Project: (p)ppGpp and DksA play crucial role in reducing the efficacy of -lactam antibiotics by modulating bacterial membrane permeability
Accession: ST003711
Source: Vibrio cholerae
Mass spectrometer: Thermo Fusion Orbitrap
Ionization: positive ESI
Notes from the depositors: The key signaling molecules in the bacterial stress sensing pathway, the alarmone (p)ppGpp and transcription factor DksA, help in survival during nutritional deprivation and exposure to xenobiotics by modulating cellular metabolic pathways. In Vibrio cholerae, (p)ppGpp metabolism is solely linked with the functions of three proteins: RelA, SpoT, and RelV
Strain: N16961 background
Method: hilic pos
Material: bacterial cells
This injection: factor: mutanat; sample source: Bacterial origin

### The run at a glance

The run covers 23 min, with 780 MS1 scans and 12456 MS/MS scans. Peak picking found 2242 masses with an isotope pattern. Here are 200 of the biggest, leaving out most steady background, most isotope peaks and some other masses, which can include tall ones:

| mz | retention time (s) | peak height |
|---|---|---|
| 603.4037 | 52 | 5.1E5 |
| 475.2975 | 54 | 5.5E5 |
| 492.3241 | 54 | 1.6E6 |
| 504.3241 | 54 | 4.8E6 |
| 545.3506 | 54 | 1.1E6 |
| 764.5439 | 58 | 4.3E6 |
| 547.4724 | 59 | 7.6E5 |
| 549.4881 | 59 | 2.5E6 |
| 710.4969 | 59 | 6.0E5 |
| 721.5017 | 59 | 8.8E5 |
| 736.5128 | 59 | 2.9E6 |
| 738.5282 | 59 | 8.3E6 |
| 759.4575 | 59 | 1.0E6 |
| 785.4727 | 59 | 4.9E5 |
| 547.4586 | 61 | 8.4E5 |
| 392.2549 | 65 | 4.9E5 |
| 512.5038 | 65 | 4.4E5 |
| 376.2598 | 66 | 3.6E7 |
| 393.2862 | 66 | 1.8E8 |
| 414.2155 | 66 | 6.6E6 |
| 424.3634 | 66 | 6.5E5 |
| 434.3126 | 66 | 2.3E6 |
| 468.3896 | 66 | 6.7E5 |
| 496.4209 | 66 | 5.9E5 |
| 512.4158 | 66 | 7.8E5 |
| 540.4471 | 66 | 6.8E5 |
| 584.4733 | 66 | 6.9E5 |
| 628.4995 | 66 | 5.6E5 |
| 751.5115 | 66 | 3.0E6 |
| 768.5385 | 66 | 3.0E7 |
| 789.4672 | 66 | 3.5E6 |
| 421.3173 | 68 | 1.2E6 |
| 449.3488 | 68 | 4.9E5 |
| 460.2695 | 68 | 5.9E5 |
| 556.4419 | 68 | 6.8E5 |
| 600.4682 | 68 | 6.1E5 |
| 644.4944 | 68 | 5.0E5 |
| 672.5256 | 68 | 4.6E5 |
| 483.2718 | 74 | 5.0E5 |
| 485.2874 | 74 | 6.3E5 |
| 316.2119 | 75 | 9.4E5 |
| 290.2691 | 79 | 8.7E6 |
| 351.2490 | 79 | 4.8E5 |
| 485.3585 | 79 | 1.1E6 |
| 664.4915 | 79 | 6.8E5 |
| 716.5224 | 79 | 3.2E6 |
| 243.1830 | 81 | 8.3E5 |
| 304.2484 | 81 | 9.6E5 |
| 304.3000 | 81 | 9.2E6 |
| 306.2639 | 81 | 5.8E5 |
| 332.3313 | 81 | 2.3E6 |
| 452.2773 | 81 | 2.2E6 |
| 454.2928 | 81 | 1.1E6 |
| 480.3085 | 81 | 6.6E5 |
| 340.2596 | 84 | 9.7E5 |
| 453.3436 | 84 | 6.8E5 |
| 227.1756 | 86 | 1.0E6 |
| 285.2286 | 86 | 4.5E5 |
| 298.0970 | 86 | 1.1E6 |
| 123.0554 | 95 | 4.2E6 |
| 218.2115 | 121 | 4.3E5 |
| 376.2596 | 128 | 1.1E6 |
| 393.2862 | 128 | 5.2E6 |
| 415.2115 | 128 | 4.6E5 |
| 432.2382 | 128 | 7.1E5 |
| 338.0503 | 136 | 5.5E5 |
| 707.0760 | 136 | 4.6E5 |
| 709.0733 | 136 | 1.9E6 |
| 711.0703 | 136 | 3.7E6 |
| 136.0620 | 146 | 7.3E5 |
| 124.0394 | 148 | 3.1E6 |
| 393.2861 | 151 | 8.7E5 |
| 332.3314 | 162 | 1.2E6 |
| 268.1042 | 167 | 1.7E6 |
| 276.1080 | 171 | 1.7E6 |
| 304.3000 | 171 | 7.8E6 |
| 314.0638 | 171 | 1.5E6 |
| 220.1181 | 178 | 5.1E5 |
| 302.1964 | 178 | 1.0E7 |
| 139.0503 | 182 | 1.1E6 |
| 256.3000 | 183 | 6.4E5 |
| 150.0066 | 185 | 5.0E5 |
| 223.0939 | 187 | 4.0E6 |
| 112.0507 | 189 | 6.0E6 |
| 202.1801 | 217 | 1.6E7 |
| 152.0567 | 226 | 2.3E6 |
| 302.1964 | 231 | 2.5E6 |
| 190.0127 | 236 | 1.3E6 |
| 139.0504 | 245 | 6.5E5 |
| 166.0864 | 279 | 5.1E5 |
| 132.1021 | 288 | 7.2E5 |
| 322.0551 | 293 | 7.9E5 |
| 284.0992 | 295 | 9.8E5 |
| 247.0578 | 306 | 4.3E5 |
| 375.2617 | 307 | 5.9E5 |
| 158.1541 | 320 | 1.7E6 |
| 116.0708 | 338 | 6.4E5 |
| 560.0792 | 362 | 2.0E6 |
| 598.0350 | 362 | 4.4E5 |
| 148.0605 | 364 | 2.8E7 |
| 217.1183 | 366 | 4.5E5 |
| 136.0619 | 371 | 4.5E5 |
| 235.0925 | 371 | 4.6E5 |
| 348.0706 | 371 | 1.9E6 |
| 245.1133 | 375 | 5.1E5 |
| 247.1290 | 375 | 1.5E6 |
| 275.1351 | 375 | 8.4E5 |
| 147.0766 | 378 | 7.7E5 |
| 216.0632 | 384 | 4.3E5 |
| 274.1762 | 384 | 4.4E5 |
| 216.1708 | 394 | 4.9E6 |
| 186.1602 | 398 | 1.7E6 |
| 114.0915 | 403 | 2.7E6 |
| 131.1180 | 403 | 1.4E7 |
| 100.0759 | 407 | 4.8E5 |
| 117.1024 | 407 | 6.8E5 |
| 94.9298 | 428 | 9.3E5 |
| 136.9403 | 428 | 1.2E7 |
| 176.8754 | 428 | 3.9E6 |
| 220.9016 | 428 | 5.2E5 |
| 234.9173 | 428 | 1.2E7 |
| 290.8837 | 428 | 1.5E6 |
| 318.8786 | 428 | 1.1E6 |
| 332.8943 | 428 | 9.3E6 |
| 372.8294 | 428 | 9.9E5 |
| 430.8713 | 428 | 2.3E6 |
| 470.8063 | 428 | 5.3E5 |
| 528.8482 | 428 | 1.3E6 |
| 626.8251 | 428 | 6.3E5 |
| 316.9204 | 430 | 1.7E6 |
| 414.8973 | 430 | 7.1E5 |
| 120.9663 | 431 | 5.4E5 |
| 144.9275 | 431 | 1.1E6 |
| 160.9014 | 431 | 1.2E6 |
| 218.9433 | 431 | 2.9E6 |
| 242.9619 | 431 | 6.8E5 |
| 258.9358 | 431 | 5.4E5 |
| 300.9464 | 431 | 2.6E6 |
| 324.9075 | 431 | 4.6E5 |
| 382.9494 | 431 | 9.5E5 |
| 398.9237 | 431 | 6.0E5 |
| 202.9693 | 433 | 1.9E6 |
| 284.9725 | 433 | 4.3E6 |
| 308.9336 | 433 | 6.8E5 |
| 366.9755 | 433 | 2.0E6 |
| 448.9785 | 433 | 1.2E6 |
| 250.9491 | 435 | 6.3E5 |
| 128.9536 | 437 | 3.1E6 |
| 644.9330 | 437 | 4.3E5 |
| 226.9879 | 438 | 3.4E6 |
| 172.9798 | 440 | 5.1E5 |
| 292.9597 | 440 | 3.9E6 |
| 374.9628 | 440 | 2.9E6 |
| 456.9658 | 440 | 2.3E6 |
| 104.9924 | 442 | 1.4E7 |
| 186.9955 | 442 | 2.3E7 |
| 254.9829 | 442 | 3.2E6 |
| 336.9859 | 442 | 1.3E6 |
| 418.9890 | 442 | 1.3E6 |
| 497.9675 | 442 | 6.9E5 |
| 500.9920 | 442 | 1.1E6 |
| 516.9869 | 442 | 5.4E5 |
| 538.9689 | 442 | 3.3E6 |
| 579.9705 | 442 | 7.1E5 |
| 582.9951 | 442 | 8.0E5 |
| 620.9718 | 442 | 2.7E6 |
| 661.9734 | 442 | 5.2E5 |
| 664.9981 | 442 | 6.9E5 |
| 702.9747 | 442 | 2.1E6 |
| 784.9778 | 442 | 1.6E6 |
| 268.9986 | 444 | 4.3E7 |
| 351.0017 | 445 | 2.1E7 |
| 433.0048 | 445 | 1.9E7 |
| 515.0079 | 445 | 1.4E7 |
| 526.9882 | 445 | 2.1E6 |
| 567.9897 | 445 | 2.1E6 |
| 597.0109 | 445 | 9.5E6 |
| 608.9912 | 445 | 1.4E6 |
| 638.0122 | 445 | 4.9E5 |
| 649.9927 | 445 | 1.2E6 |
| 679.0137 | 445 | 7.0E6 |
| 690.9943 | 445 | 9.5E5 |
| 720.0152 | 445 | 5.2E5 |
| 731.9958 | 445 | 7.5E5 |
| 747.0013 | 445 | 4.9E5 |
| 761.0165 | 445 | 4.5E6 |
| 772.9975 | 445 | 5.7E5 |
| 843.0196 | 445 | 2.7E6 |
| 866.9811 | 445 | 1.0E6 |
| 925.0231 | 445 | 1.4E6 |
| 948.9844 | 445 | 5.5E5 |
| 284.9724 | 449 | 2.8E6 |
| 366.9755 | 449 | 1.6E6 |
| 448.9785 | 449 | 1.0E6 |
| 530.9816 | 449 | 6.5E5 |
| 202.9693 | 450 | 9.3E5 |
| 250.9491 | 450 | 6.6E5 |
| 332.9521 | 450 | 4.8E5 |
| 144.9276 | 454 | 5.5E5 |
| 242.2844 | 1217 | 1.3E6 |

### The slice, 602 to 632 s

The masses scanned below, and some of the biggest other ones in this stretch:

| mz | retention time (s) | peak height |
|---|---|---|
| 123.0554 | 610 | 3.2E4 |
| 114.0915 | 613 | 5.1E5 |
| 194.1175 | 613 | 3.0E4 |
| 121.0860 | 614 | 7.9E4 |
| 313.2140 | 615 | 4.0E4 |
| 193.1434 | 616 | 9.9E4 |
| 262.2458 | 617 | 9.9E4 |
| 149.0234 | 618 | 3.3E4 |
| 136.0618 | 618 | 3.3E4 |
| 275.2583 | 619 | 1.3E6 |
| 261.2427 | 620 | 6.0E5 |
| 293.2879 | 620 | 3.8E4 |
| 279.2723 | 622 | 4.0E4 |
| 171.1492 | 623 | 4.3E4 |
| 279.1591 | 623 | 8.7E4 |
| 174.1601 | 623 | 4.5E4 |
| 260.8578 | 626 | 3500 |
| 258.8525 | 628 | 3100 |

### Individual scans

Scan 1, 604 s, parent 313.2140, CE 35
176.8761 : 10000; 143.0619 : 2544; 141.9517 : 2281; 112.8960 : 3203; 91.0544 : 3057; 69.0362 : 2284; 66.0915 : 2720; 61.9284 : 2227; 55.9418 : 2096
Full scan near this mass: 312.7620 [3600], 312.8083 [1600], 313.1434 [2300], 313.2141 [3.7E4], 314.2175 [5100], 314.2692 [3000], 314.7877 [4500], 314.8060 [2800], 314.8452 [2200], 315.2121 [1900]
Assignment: The ion is C16H34KO3+. Another ion of the same compound would help confirm this. Some main peaks are unassigned, so the spectrum may be mixed.

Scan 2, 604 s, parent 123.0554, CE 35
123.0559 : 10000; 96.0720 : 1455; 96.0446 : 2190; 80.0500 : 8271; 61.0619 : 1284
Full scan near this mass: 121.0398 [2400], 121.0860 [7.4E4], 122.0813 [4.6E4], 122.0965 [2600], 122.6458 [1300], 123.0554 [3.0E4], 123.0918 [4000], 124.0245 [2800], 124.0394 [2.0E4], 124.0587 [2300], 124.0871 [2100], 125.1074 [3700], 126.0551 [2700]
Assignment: Precursor loses HCN to 96.0446, HNCO to 80.0500. Peaks explained: 96.0446 C5H6NO+, 80.0500 C5H6N+. [M+H]+ of C6H6N2O; a weak lead is Isonicotinamide, NC(=O)c1ccncc1 or something close to it.

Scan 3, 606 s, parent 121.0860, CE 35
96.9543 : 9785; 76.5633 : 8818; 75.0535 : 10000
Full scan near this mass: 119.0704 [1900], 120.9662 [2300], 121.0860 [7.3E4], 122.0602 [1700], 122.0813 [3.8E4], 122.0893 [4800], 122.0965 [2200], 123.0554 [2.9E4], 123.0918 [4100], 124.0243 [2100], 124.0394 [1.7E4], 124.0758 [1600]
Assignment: Ion formula probably C5H13O3+. This scan alone may not settle the call. Some main peaks are unassigned, so the spectrum may be mixed.

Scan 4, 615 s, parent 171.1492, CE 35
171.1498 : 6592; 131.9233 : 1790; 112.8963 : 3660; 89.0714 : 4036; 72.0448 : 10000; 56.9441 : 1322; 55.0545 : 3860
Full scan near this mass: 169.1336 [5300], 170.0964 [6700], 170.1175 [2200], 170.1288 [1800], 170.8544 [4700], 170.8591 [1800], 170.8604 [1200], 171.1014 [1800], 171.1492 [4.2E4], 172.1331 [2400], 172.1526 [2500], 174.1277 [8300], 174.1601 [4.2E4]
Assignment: Fragment formulas: 89.0714 C3H9N2O+, 72.0448 C3H6NO+. Likely formula C9H18N2O ([M+H]+, ion C9H19N2O+).
Chance of each structure for C9H18N2O [M+H]+:
3-Cyclohexyl-1,1-dimethylurea, CN(C)C(=O)NC1CCCCC1: 25%
not listed: 75%

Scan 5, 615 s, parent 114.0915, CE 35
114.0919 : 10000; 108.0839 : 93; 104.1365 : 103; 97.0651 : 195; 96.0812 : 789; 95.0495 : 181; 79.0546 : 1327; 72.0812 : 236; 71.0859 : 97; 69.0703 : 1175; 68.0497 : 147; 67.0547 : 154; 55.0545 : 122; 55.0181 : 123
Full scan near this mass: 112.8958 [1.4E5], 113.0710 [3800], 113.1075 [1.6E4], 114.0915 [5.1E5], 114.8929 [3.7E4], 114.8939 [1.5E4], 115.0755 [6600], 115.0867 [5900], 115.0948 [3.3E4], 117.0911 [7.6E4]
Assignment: Fragments: 96.0812 C6H10N+, 79.0546 C6H7+, 72.0812 C4H10N+, 69.0703 C5H9+. The ion is C6H12NO+. May be an in-source fragment.

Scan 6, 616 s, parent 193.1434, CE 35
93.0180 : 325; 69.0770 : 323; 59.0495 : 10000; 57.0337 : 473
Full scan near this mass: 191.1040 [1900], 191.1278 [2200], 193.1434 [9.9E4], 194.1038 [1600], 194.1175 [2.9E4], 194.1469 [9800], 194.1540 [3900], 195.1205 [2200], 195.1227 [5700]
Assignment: Fragment formulas: 59.0495 C3H7O+, 57.0337 C3H5O+. The ion is C9H21O4+.

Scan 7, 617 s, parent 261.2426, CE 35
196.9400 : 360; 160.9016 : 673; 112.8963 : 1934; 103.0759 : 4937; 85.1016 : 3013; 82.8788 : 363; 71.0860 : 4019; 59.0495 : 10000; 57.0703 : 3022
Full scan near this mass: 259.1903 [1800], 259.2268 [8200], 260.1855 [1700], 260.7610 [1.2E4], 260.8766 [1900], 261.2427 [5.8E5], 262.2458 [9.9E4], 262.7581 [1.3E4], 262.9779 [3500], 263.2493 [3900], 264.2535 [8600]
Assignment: Fragments: 103.0759 C5H11O2+, 85.1016 C6H13+, 71.0860 C5H11+, 59.0495 C3H7O+, 57.0703 C4H9+. Likely formula C15H32O3 ([M+H]+, ion C15H33O3+). Likely class: Organooxygen compounds.
Chance of each structure for C15H32O3 [M+H]+:
1-[2-(2-methoxyethoxy)ethoxy]decane, CCCCCCCCCCOCCOCCOC: 45%
not listed: 55%

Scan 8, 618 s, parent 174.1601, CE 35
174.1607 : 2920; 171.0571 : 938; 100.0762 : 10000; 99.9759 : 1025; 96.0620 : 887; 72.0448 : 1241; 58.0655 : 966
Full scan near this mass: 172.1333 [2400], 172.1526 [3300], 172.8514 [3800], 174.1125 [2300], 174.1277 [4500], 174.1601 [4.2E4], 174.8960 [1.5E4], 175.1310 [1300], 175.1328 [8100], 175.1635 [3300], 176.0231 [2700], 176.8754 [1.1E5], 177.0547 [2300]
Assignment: Assigned product ions: 100.0762 C5H10NO+, 72.0448 C3H6NO+, 58.0655 C3H8N+. Likely formula C8H19N3O ([M+H]+, ion C8H20N3O+). Likely class: Carboxylic acids and derivatives.
Chance of each structure for C8H19N3O [M+H]+:
N-[3-(3-aminopropylamino)propyl]acetamide, CC(=O)NCCCNCCCN: 62%
not listed: 38%

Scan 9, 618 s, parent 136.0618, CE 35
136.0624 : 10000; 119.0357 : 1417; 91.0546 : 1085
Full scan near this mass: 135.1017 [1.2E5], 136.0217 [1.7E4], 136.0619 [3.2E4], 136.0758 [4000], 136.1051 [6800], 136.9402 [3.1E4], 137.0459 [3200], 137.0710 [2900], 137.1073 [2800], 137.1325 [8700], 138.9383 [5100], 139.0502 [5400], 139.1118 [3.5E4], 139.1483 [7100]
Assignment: The ion is C5H6N5+.

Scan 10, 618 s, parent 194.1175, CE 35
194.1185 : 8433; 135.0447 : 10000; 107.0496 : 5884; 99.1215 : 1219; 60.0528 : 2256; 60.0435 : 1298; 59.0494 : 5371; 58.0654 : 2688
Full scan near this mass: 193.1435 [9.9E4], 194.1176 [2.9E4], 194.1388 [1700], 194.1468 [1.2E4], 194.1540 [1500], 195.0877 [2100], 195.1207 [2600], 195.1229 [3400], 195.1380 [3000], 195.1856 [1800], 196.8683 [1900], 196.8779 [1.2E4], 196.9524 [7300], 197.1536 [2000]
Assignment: Fragment formulas: 135.0447 C8H7O2+, 107.0496 C7H7O+, 59.0494 C3H7O+, 58.0654 C3H8N+. The ion is C11H16NO2+.
Chance of each structure for C11H16NO2 [M]+:
(4-carboxyphenyl)methyl-trimethylazanium, C[N+](C)(C)Cc1ccc(C(=O)O)cc1: 33%
not listed: 67%

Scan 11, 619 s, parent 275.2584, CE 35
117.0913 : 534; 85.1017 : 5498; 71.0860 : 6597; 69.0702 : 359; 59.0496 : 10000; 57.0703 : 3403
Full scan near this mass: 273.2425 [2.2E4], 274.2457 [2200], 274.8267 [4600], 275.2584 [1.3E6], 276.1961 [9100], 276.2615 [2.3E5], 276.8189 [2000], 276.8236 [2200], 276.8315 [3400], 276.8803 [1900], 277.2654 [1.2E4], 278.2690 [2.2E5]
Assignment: Assigned product ions: 71.0860 C5H11+, 59.0496 C3H7O+. Likely formula C16H34O3 ([M+H]+, ion C16H35O3+).
Chance of each structure for C16H34O3 [M+H]+:
1-(1-decoxypropan-2-yloxy)propan-2-ol, CCCCCCCCCCOCC(C)OCC(C)O: 11%
CC(C)CCCC(C)CCOCC(C)OCC(C)O (in silico): 8%
not listed: 81%

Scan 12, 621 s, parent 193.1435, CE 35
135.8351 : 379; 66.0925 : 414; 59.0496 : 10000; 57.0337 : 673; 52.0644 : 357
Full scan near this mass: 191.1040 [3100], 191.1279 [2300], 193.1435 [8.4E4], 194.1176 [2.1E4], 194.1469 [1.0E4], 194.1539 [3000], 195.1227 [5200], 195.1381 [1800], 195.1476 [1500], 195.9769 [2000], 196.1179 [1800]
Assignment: Assigned ions: 59.0496 C3H7O+, 57.0337 C3H5O+. The ion is C9H21O4+.

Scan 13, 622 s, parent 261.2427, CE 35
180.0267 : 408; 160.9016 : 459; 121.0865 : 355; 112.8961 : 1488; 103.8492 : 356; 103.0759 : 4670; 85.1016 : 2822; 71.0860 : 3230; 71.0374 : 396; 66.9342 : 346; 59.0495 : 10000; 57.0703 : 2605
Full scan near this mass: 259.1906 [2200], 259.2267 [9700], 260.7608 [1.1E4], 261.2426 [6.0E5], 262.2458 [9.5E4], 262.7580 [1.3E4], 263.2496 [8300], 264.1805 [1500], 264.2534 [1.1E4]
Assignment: Assigned ions: 103.0759 C5H11O2+, 71.0860 C5H11+, 59.0495 C3H7O+. Likely formula C15H32O3 ([M+H]+, ion C15H33O3+). Likely class: Organooxygen compounds.
Chance of each structure for C15H32O3 [M+H]+:
1-[2-(2-methoxyethoxy)ethoxy]decane, CCCCCCCCCCOCCOCCOC: 45%
not listed: 55%

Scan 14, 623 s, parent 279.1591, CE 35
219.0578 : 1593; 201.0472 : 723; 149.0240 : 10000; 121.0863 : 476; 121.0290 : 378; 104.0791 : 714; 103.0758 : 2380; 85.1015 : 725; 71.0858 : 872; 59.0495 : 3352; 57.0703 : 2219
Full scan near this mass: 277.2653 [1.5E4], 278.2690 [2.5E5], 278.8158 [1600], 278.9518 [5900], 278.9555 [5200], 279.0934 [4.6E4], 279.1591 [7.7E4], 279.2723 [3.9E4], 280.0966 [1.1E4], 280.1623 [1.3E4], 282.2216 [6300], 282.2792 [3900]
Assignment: Assigned product ions: 149.0240 C8H5O3+, 103.0758 C5H11O2+, 59.0495 C3H7O+, 57.0703 C4H9+. The ion is C16H23O4+. Likely class: Benzene and substituted derivatives.
Chance of each structure for C16H22O4 [M+H]+:
Diisobutyl phthalate, CC(C)COC(=O)c1ccccc1C(=O)OCC(C)C: 16%
Octyl hydrogen phthalate, CCCCCCCCOC(=O)c1ccccc1C(=O)O: 7%
Dibutyl phthalate, CCCCOC(=O)c1ccccc1C(=O)OCCCC: 5%
not listed: 72%

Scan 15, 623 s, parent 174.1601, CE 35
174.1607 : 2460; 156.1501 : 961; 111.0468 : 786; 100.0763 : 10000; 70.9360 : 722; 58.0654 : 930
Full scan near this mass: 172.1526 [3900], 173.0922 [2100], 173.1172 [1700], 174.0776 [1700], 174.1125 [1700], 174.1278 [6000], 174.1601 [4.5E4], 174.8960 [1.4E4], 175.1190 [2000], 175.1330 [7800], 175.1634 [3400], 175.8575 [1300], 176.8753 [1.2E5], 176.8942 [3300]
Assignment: Fragment formulas: 156.1501 C8H18N3+, 100.0763 C5H10NO+. Likely formula C8H19N3O ([M+H]+, ion C8H20N3O+). Likely class: Carboxylic acids and derivatives.

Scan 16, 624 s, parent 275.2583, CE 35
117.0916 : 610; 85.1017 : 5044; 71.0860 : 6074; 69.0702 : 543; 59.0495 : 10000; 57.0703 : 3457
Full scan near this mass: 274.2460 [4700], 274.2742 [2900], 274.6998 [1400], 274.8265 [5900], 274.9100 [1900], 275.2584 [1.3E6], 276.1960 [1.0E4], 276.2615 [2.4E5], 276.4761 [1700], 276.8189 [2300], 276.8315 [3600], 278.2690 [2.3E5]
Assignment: Fragments: 85.1017 C6H13+, 71.0860 C5H11+, 59.0495 C3H7O+, 57.0703 C4H9+. Likely formula C16H34O3 ([M+H]+, ion C16H35O3+).
Chance of each structure for C16H34O3 [M+H]+:
1-(1-decoxypropan-2-yloxy)propan-2-ol, CCCCCCCCCCOCC(C)OCC(C)O: 11%
CC(C)CCCC(C)CCOCC(C)OCC(C)O (in silico): 8%
not listed: 81%

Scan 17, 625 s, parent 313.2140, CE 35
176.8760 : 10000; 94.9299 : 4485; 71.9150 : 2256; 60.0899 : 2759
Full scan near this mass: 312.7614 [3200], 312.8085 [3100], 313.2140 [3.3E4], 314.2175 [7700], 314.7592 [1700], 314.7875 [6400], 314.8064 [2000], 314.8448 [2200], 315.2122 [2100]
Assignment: The ion is C16H34KO3+. Another ion of the same compound would help confirm this. Some main peaks are unassigned, so the spectrum may be mixed.

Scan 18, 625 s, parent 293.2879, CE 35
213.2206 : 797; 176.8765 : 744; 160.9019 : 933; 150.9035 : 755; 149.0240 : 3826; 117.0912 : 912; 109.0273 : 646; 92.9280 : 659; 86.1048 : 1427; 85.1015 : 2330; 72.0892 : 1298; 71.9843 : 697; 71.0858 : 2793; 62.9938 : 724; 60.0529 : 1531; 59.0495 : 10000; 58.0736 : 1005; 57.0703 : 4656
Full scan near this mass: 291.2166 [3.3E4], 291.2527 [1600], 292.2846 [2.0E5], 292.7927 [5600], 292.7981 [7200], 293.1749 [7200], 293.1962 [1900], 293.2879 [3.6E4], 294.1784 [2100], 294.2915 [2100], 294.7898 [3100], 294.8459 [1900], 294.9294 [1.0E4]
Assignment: Likely formula C16H34O3 ([M+NH4]+, ion C16H38NO3+). The selected precursor is its M+1 isotope peak.

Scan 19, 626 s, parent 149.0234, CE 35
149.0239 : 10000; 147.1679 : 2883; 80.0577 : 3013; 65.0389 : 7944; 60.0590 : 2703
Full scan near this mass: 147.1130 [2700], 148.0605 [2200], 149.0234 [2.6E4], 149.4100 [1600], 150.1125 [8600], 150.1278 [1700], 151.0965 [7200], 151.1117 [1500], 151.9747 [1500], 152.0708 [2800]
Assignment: The ion is C8H5O3+.

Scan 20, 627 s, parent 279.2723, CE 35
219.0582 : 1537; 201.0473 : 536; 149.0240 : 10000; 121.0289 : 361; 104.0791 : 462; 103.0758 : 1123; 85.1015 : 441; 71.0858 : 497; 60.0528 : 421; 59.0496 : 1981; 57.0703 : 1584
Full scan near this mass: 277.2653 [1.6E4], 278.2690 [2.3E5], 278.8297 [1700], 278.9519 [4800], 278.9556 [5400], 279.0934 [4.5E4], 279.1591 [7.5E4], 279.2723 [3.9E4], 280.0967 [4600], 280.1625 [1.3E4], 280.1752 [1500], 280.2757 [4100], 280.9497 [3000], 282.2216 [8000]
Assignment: The ion is C15H36NO3+. The selected precursor is its M+1 isotope peak. The spectrum may be mixed.

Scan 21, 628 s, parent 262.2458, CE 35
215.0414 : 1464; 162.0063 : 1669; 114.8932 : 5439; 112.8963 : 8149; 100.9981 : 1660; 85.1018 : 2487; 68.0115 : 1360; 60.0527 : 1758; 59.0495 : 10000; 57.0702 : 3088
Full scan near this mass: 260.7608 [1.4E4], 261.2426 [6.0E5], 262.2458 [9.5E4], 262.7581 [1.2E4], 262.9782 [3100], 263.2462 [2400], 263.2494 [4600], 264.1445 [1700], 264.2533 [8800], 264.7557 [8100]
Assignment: The ion is C15H33O3+. The selected precursor is its M+1 isotope peak.

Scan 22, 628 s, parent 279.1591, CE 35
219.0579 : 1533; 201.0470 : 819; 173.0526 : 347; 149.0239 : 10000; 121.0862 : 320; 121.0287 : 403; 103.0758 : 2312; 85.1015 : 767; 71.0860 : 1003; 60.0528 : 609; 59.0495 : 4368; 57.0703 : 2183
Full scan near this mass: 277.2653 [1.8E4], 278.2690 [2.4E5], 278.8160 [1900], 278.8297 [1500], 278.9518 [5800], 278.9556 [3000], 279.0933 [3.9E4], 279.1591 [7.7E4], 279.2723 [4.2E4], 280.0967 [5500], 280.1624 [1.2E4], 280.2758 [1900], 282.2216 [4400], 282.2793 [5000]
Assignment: Fragments: 149.0239 C8H5O3+, 59.0495 C3H7O+. The ion is C16H23O4+. Likely class: Benzene and substituted derivatives.

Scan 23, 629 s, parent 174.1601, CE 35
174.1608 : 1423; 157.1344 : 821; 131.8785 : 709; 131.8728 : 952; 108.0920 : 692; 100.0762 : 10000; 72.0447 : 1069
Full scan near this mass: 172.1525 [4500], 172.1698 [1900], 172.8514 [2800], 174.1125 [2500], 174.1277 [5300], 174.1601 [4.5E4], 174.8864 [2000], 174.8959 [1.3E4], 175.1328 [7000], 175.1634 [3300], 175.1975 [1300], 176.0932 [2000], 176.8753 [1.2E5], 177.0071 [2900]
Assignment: Assigned product ions: 157.1344 C8H17N2O+, 100.0762 C5H10NO+, 72.0447 C3H6NO+. Likely formula C8H19N3O ([M+H]+, ion C8H20N3O+). Likely class: Carboxylic acids and derivatives.
Chance of each structure for C8H19N3O [M+H]+:
N-[3-(3-aminopropylamino)propyl]acetamide, CC(=O)NCCCNCCCN: 62%
not listed: 38%

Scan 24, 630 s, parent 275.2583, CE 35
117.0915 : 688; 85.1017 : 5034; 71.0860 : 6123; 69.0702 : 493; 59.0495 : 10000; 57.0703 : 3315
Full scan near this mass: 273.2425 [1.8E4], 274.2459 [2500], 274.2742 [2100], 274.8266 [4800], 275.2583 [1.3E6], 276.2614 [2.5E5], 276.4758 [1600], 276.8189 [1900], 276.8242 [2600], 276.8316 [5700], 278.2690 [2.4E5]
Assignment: Peaks explained: 85.1017 C6H13+, 71.0860 C5H11+, 59.0495 C3H7O+. Likely formula C16H34O3 ([M+H]+, ion C16H35O3+).
Chance of each structure for C16H34O3 [M+H]+:
1-(1-decoxypropan-2-yloxy)propan-2-ol, CCCCCCCCCCOCC(C)OCC(C)O: 11%
CC(C)CCCC(C)CCOCC(C)OCC(C)O (in silico): 8%
not listed: 81%

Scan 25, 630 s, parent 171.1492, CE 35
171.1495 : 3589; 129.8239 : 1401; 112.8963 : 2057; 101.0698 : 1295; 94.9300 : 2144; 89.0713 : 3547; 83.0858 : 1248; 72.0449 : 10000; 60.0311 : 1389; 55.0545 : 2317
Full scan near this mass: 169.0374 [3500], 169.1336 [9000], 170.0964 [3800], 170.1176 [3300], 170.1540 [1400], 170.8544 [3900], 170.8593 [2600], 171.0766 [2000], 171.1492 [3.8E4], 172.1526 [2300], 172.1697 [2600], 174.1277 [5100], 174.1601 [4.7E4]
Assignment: Peaks explained: 89.0713 C3H9N2O+, 83.0858 C6H11+, 72.0449 C3H6NO+, 55.0545 C4H7+. [M+H]+ of C9H18N2O; best candidate, uncertain: 3-Cyclohexyl-1,1-dimethylurea, CN(C)C(=O)NC1CCCCC1.
Chance of each structure for C9H18N2O [M+H]+:
3-Cyclohexyl-1,1-dimethylurea, CN(C)C(=O)NC1CCCCC1: 60%
N,N,4,4,6-pentamethyl-5,6-dihydro-1,3-oxazin-2-amine, CC1CC(C)(C)N=C(N(C)C)O1: 5%
not listed: 35%

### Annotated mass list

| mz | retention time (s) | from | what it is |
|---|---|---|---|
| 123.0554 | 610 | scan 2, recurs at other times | tentatively Isonicotinamide or an isomer, C6H6N2O [M+H]+ (perhaps background, or a peak's tail) |
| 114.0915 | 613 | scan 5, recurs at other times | C6H12NO+ (perhaps background, or a peak's tail) |
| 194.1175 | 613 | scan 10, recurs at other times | C11H16NO2+ (perhaps background, or a peak's tail) |
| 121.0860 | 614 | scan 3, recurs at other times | tentatively C5H13O3+ (the spectrum may be mixed) (perhaps background, or a peak's tail) |
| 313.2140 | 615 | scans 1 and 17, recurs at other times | probably C16H34KO3+ (the spectrum may be mixed) (perhaps background, or a peak's tail) |
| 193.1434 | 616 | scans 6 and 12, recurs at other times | C9H21O4+ (perhaps background, or a peak's tail) |
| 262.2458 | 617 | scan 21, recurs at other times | perhaps an isotope peak of C15H33O3+ (perhaps background, or a peak's tail) |
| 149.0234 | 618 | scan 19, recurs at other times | probably C8H5O3+ (perhaps background, or a peak's tail) |
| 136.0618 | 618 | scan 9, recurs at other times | C5H6N5+ (perhaps background, or a peak's tail) |
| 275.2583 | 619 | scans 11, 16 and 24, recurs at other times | probably C16H34O3 [M+H]+ (perhaps background, or a peak's tail) |
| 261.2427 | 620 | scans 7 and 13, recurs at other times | probably C15H32O3 [M+H]+ (perhaps background, or a peak's tail) |
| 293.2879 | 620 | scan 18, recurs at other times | perhaps an isotope peak of C16H38NO3+ (perhaps background, or a peak's tail) |
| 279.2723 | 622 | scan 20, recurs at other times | perhaps an isotope peak of C15H36NO3+ (perhaps background, or a peak's tail) |
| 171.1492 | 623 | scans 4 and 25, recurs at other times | tentatively 3-Cyclohexyl-1,1-dimethylurea, C9H18N2O [M+H]+ (perhaps background, or a peak's tail) |
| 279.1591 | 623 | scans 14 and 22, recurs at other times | C16H23O4+ (perhaps background, or a peak's tail) |
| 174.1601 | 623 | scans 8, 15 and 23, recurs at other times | probably C8H19N3O [M+H]+ (perhaps background, or a peak's tail) |
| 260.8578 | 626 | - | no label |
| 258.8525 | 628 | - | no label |